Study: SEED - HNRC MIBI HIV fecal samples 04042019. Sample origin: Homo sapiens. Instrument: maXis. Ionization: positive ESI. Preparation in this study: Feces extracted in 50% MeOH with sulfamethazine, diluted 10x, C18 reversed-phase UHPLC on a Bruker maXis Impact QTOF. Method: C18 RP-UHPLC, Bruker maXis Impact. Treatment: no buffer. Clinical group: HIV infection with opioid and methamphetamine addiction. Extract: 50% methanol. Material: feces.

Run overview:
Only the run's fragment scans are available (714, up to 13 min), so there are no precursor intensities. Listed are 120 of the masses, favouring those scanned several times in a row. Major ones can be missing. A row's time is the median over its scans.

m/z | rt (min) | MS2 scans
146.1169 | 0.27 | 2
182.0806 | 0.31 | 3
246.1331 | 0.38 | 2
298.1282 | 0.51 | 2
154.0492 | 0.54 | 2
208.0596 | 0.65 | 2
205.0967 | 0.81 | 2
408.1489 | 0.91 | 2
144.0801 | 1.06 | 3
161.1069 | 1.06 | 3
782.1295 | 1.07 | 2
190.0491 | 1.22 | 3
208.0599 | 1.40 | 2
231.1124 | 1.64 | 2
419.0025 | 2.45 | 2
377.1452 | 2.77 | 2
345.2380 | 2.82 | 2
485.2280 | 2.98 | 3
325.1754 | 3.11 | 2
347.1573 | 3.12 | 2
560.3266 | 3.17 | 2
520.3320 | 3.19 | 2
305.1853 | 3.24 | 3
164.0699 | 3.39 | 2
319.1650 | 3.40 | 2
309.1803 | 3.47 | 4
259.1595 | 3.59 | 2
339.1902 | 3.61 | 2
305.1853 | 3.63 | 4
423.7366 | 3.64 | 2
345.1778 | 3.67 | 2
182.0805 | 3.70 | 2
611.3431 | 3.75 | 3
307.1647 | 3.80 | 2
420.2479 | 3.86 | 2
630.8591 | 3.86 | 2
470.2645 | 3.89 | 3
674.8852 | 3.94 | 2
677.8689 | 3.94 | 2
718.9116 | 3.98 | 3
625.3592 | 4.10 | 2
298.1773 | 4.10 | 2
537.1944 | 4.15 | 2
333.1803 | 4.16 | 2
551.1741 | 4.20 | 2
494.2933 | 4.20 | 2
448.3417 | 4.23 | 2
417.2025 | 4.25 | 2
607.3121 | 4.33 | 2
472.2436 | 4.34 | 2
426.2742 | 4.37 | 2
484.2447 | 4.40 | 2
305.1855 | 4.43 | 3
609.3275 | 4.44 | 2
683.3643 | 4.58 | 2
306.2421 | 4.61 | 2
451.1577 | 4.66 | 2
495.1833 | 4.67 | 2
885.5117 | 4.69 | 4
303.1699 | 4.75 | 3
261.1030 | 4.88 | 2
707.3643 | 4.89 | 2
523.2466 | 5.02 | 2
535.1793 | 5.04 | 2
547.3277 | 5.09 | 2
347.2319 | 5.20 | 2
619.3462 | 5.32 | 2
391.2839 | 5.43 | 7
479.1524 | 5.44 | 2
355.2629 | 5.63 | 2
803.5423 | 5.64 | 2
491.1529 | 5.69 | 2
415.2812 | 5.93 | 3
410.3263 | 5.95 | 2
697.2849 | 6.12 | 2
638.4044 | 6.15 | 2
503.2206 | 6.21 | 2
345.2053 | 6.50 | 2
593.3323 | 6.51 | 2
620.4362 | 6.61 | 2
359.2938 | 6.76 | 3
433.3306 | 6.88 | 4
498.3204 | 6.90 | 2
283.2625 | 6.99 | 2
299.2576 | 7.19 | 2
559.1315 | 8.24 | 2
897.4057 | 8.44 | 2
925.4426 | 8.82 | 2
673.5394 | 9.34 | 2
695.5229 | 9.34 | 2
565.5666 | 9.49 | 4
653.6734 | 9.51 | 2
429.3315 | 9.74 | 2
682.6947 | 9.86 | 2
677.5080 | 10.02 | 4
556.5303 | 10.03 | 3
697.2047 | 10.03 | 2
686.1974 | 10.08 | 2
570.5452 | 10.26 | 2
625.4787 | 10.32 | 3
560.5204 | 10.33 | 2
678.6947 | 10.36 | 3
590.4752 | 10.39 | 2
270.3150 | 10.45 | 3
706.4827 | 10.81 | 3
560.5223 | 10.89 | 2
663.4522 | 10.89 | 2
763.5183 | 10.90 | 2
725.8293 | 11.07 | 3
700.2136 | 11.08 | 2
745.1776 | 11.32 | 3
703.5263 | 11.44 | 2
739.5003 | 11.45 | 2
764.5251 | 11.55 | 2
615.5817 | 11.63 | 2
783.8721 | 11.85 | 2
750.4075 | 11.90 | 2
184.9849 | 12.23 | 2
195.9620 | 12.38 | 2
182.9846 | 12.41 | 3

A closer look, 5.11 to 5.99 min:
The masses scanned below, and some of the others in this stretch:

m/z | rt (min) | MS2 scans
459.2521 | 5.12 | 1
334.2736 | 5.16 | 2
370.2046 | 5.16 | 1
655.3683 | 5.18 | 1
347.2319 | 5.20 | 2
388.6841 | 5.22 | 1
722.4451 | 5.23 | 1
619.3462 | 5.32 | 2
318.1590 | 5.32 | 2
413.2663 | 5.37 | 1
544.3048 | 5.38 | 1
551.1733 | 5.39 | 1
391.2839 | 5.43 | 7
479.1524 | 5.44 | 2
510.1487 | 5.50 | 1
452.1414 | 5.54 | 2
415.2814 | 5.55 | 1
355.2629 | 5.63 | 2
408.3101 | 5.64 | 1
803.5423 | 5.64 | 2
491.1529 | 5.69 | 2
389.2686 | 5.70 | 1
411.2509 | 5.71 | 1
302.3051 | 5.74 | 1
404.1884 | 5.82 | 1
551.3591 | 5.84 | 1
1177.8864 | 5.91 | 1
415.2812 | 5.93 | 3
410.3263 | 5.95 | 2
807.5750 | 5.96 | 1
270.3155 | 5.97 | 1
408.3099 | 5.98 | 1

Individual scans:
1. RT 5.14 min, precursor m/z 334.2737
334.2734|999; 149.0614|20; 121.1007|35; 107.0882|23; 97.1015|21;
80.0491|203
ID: The ion is C21H36NO2+.
Peak assignments: 80.0491 C5H6N+; 97.1015 C7H13+; 121.1007 C9H13+; 334.2734 C21H36NO2+ precursor
Candidates, with the chance of each: 0.07 16-pyridin-1-ium-1-ylhexadecanoic acid, O=C(O)CCCCCCCCCCCCCCC[n+]1ccccc1 as [M]+; 0.03 ethyl 2-pyridin-1-ium-1-yltetradecanoate, CCCCCCCCCCCCC(C(=O)OCC)[n+]1ccccc1 as [M]+; 0.03 2-pyridin-1-ium-1-ylhexadecanoic acid, CCCCCCCCCCCCCCC(C(=O)[O-])[n+]1ccccc1 as [M+H]+; 0.87 not listed

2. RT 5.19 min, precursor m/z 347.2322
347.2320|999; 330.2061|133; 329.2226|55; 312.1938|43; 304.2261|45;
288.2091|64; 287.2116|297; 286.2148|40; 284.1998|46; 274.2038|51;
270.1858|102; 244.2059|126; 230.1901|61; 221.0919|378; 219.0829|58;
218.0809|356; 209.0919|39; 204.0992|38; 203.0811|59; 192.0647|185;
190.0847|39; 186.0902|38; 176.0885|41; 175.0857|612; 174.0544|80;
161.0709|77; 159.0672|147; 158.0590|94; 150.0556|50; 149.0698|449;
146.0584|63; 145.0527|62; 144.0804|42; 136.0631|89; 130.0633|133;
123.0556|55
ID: C20H31N2O3+; most likely C20H30N2O3 as [M+H]+. No structure assigned.
Peak assignments: 123.0556 C6H7N2O+; 136.0631 C7H8N2O+•; 144.0804 C10H10N+; 146.0584 C9H8NO+; 149.0698 C8H9N2O+; 158.0590 C10H8NO+; 159.0672 C10H9NO+•; 161.0709 C9H9N2O+; 174.0544 C10H8NO2+; 175.0857 C10H11N2O+; 186.0902 C12H12NO+; 190.0847 C11H12NO2+; 192.0647 C10H10NO3+; 203.0811 C11H11N2O2+; 209.0919 C10H13N2O3+; 218.0809 C12H12NO3+; 221.0919 C11H13N2O3+; 230.1901 C16H24N+; 244.2059 C17H26N+; 284.1998 C19H26NO+; 286.2148 C19H28NO+; 287.2116 C18H27N2O+; 304.2261 C19H30NO2+; 312.1938 C20H26NO2+; 329.2226 C20H29N2O2+; 330.2061 C20H28NO3+; 347.2320 C20H31N2O3+ precursor

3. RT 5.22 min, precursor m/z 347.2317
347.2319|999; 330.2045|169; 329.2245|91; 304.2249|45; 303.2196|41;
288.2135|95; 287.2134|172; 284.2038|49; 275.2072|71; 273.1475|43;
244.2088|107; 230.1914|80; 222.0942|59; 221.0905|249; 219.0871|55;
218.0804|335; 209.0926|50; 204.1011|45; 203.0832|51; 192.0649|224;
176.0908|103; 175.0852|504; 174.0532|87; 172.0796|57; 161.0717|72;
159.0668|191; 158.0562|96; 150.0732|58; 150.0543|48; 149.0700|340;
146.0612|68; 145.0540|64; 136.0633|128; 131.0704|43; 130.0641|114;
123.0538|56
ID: C20H31N2O3+; most likely C20H30N2O3 as [M+H]+. No structure assigned.
Peak assignments: 123.0538 C6H7N2O+; 130.0641 C9H8N+; 136.0633 C7H8N2O+•; 149.0700 C8H9N2O+; 150.0543 C8H8NO2+; 159.0668 C10H9NO+•; 175.0852 C10H11N2O+; 192.0649 C10H10NO3+; 204.1011 C12H14NO2+; 218.0804 C12H12NO3+; 219.0871 C12H13NO3+•; 221.0905 C11H13N2O3+; 273.1475 C17H21O3+; 304.2249 C19H30NO2+; 330.2045 C20H28NO3+; 347.2319 C20H31N2O3+ precursor

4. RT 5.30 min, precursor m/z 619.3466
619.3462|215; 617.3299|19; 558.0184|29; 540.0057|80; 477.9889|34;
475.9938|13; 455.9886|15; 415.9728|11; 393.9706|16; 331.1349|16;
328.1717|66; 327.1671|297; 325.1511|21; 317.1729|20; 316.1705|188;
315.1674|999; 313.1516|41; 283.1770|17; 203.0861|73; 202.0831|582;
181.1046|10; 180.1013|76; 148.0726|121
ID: Likely Stercobilinogen, CCC1C(=O)NC(Cc2[nH]c(Cc3[nH]c(CC4NC(=O)C(C)C4CC)c(C)c3CCC(=O)O)c(CCC(=O)O)c2C)C1C (C33H48N4O6, [M+Na]+).
Peak assignments: 148.0726 C7H11NNaO+; 180.1013 C10H14NO2+; 202.0831 C10H13NNaO2+; 313.1516 C16H22N2NaO3+; 327.1671 C17H24N2NaO3+; 619.3462 C33H48N4NaO6+ precursor
Candidates for C33H48N4O6 [M+Na]+, with the chance of each: 0.71 Stercobilinogen, CCC1C(=O)NC(Cc2[nH]c(Cc3[nH]c(CC4NC(=O)C(C)C4CC)c(C)c3CCC(=O)O)c(CCC(=O)O)c2C)C1C; 0.29 not listed

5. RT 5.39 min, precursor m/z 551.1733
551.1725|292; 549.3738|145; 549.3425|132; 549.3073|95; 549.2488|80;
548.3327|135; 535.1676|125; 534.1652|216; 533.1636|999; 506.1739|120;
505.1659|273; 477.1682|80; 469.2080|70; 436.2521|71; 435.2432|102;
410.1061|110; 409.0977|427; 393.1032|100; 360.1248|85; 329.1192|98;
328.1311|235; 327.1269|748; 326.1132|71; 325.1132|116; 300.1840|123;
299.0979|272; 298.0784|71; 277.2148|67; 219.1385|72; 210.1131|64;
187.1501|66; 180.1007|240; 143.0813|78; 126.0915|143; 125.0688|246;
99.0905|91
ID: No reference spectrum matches. Ranked ion formulas (unconfirmed): C25H28N4NaO9+ 0.11. Mass differences fit CH2O2 to 505.1659. Fragments with one fitting formula: 126.0915 C7H12NO+, 99.0905 C5H11N2+.

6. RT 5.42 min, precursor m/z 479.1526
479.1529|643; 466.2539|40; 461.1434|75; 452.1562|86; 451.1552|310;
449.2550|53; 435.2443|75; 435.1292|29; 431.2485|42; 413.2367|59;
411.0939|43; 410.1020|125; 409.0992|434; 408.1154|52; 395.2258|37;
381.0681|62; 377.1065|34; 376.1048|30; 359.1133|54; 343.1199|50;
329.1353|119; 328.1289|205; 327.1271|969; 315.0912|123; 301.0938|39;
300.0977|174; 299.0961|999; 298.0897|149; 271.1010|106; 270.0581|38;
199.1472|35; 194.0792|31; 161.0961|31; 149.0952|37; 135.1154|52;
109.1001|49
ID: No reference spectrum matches. Ranked ion formulas (unconfirmed): C22H24N4NaO7+ 0.10. Mass differences fit CO to 451.1552. Fragments with one fitting formula: 135.1154 C10H15+.

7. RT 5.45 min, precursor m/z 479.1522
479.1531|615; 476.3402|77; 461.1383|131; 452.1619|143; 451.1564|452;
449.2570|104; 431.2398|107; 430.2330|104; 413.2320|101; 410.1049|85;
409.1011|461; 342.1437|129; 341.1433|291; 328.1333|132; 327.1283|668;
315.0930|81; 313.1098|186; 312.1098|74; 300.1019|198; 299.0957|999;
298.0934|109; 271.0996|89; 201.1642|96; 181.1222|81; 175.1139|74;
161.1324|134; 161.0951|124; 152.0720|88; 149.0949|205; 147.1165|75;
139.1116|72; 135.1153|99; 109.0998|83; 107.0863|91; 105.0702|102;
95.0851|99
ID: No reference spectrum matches. No confident formula. Mass differences fit CO to 451.1564. Fragments with one fitting formula: 161.1324 C12H17+, 147.1165 C11H15+, 139.1116 C9H15O+, 105.0702 C8H9+, 95.0851 C7H11+.

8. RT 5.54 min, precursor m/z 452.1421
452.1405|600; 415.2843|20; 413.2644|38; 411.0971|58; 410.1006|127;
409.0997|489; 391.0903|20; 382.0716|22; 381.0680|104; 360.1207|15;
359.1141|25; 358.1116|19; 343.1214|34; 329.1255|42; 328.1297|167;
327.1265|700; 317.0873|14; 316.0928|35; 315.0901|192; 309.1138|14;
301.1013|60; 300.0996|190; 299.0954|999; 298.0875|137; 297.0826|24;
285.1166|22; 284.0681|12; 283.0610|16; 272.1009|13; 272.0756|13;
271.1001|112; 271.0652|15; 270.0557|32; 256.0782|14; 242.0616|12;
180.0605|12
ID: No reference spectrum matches. Ranked ion formulas (unconfirmed): C21H21F3N3O5+ 0.16.

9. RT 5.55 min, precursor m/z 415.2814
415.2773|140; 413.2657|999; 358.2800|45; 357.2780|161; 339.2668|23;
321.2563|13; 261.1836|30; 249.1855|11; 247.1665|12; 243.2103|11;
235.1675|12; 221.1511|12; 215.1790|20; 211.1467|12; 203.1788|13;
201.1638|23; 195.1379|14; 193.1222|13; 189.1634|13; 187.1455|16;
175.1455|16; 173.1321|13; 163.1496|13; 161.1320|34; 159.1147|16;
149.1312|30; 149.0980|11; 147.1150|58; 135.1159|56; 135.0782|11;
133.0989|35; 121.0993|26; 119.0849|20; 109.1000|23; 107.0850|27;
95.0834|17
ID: The ion is C24H40NaO4+.

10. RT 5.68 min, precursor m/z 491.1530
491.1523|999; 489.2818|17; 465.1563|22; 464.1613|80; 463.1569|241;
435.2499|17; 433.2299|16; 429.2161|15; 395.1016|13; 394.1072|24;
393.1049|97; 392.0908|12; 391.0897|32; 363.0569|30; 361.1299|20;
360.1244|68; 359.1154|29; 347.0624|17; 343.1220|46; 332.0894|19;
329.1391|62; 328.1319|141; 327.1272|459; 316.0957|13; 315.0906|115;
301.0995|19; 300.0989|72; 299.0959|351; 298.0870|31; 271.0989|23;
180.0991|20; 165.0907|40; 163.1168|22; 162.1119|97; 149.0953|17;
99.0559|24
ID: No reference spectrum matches. No confident formula. Mass differences fit CO to 463.1569. Fragments with one fitting formula: 162.1119 C7H16NO3+.

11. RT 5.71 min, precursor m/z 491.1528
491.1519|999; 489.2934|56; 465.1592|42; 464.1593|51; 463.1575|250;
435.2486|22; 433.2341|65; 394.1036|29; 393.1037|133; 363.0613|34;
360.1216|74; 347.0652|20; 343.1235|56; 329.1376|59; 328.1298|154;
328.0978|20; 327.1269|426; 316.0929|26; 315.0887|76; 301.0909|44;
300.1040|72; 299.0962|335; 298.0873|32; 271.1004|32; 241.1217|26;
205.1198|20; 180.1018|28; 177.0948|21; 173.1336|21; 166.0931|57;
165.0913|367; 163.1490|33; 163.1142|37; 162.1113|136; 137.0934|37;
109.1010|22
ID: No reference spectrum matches. No confident formula. Mass differences fit CO to 463.1575. Fragments with one fitting formula: 109.1010 C8H13+.

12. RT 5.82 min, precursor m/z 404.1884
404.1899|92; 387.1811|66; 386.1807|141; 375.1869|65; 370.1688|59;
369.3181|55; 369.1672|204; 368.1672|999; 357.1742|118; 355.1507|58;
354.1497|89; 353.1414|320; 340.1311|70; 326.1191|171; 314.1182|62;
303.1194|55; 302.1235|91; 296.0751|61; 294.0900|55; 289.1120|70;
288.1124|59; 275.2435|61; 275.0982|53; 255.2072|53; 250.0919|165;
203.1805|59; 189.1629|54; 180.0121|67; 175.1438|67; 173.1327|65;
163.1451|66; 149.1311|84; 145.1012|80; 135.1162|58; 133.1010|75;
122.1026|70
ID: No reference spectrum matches. Ranked ion formulas (unconfirmed): C16H31NNaO9+ 0.59. If right, neutral C16H31NO9, [M+Na]+. If C16H31NNaO9+: assigned product ions: 314.1182 C12H21NNaO7+, 302.1235 C13H20NO7+, 250.0919 C9H16NO7+, 189.1629 C14H21+, 173.1327 C13H17+, 149.1311 C11H17+, 145.1012 C11H13+, 135.1162 C10H15+, 133.1010 C10H13+. Mass differences fit 2 H2O to 368.1672.

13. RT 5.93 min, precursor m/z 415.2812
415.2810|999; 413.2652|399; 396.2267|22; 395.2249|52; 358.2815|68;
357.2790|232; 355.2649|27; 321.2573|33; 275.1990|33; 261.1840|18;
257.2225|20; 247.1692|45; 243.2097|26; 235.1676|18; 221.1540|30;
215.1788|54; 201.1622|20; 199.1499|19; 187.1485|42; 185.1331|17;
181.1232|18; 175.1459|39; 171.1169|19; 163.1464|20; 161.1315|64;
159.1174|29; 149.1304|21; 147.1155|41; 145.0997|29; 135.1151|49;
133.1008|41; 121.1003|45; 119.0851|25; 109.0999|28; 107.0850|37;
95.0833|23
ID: The ion is C24H40NaO4+.

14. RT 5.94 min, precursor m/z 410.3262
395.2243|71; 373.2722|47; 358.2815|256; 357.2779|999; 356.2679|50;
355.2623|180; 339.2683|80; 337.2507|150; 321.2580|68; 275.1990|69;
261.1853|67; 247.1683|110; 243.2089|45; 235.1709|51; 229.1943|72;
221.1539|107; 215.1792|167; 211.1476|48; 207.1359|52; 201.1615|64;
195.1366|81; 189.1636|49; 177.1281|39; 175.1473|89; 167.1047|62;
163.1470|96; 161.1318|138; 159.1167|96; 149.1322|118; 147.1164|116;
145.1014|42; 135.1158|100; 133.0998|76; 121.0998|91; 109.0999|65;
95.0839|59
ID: C24H44NO4+; most likely C24H40O4 as [M+NH4]+. No structure assigned. Class: Steroids and steroid derivatives.
Peak assignments: 109.0999 C8H13+; 121.0998 C9H13+; 133.0998 C10H13+; 135.1158 C10H15+; 145.1014 C11H13+; 147.1164 C11H15+; 149.1322 C11H17+; 159.1167 C12H15+; 161.1318 C12H17+; 163.1470 C12H19+; 175.1473 C13H19+; 189.1636 C14H21+; 195.1366 C12H19O2+; 211.1476 C16H19+; 215.1792 C16H23+; 339.2683 C24H35O+; 357.2779 C24H37O2+
Candidates for C24H40O4 [M+NH4]+, with the chance of each: 0.07 Hyodeoxycholic acid, CC(CCC(=O)O)C1CCC2C3CC(O)C4CC(O)CCC4(C)C3CCC12C; 0.06 Deoxycholic acid, CC(CCC(=O)O)C1CCC2C3CCC4CC(O)CCC4(C)C3CC(O)C12C; 0.05 ChenoDeoxyCholic acid, CC(CCC(=O)O)C1CCC2C3C(O)CC4CC(O)CCC4(C)C3CCC12C; 0.82 not listed

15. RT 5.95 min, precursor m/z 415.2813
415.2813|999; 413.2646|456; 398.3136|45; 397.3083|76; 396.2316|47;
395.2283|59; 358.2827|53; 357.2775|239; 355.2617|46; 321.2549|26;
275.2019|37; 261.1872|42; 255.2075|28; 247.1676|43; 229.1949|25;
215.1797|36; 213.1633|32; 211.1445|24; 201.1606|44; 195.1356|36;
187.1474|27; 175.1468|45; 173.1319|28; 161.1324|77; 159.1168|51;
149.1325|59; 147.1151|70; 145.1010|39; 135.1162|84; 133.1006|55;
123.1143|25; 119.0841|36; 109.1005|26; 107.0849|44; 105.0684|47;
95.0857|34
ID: Elutes with scan 14, and together they fit one molecule, C24H40O4, as [M+NH4]+ there and [M+Na]+ here. So this ion is probably C24H40NaO4+.

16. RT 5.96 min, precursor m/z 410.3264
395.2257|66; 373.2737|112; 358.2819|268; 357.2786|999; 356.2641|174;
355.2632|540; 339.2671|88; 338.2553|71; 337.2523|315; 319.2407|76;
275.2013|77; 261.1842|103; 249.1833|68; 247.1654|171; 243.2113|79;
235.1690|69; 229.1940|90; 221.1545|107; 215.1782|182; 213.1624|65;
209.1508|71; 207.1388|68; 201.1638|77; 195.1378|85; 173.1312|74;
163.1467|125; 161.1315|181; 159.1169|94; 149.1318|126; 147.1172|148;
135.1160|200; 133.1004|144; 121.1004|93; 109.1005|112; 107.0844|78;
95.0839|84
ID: [M+NH4]+ of C24H40O4; probably Deoxycholic acid, CC(CCC(=O)O)C1CCC2C3CCC4CC(O)CCC4(C)C3CC(O)C12C or a near isomer. Class: Steroids and steroid derivatives.
Peak assignments: 107.0844 C8H11+; 109.1005 C8H13+; 121.1004 C9H13+; 133.1004 C10H13+; 135.1160 C10H15+; 149.1318 C11H17+; 159.1169 C12H15+; 161.1315 C12H17+; 163.1467 C12H19+; 173.1312 C13H17+; 195.1378 C12H19O2+; 201.1638 C15H21+; 213.1624 C16H21+; 215.1782 C16H23+; 235.1690 C15H23O2+; 249.1833 C16H25O2+; 339.2671 C24H35O+; 357.2786 C24H37O2+
Candidates for C24H40O4 [M+NH4]+, with the chance of each: 0.15 Deoxycholic acid, CC(CCC(=O)O)C1CCC2C3CCC4CC(O)CCC4(C)C3CC(O)C12C; 0.11 Hyodeoxycholic acid, CC(CCC(=O)O)C1CCC2C3CC(O)C4CC(O)CCC4(C)C3CCC12C; 0.07 ChenoDeoxyCholic acid, CC(CCC(=O)O)C1CCC2C3C(O)CC4CC(O)CCC4(C)C3CCC12C; 0.06 CC1CCC2(C)C(C1)CC(O)C1C3CCC(C(C)CCC(=O)O)C3C(O)CC12; 0.04 CC(CCC(=O)O)C1CCC2C3CCC4CC(O)CCC4(C)C3C(O)CC12C; 0.57 not listed

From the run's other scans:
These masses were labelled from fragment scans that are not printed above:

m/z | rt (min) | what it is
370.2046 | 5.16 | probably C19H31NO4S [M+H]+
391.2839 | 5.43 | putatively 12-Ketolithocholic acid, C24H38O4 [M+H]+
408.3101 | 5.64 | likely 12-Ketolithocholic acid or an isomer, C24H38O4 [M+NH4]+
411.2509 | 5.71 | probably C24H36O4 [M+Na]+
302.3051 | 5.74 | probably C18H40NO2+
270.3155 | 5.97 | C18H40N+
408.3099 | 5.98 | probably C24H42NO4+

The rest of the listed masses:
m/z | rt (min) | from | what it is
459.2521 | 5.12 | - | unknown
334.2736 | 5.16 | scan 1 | C21H36NO2+
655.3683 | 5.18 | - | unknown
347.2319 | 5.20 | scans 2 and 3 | probably C20H30N2O3 [M+H]+
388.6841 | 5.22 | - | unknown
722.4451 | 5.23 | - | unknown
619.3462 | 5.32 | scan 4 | likely Stercobilinogen, C33H48N4O6 [M+Na]+
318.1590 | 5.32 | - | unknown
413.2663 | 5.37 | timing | probably [M+Na]+ of the molecule that gives 391.2839 (putatively 12-Ketolithocholic acid)
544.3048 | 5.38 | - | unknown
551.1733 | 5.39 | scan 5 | unknown
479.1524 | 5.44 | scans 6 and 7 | unknown
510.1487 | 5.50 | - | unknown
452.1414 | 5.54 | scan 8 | unknown
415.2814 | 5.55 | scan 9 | probably C24H40NaO4+
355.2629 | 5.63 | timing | probably [M+H-2H2O]+ of the molecule that gives 408.3101 (likely 12-Ketolithocholic acid or an isomer)
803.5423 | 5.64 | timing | probably [2M+Na]+ of the molecule that gives 408.3101 (likely 12-Ketolithocholic acid or an isomer)
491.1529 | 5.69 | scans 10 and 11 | unknown
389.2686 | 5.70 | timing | probably [M+H]+ of the molecule that gives 411.2509 (C24H36O4)
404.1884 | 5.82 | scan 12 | unknown
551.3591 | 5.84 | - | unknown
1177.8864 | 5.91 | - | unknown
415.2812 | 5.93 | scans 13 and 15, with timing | probably [M+Na]+ of the molecule that gives 410.3263 (likely Deoxycholic acid or an isomer)
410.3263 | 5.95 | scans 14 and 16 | likely Deoxycholic acid or an isomer, C24H40O4 [M+NH4]+
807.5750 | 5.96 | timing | probably [2M+Na]+ of the molecule that gives 410.3263 (likely Deoxycholic acid or an isomer)

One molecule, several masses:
- At 5.43 min, 2 masses probably come from one molecule, putatively 12-Ketolithocholic acid (C24H38O4): 391.2839 [M+H]+ and 413.2663 [M+Na]+.
- At 5.64 min, 3 masses probably come from one molecule, likely 12-Ketolithocholic acid or an isomer (C24H38O4): 408.3101 [M+NH4]+, 355.2629 [M+H-2H2O]+ and 803.5423 [2M+Na]+.
- At 5.71 min, 2 masses probably come from one molecule, C24H36O4: 411.2509 [M+Na]+ and 389.2686 [M+H]+.
- At 5.95 min, 3 masses probably come from one molecule, likely Deoxycholic acid or an isomer (C24H40O4): 410.3263 [M+NH4]+, 415.2812 [M+Na]+ and 807.5750 [2M+Na]+.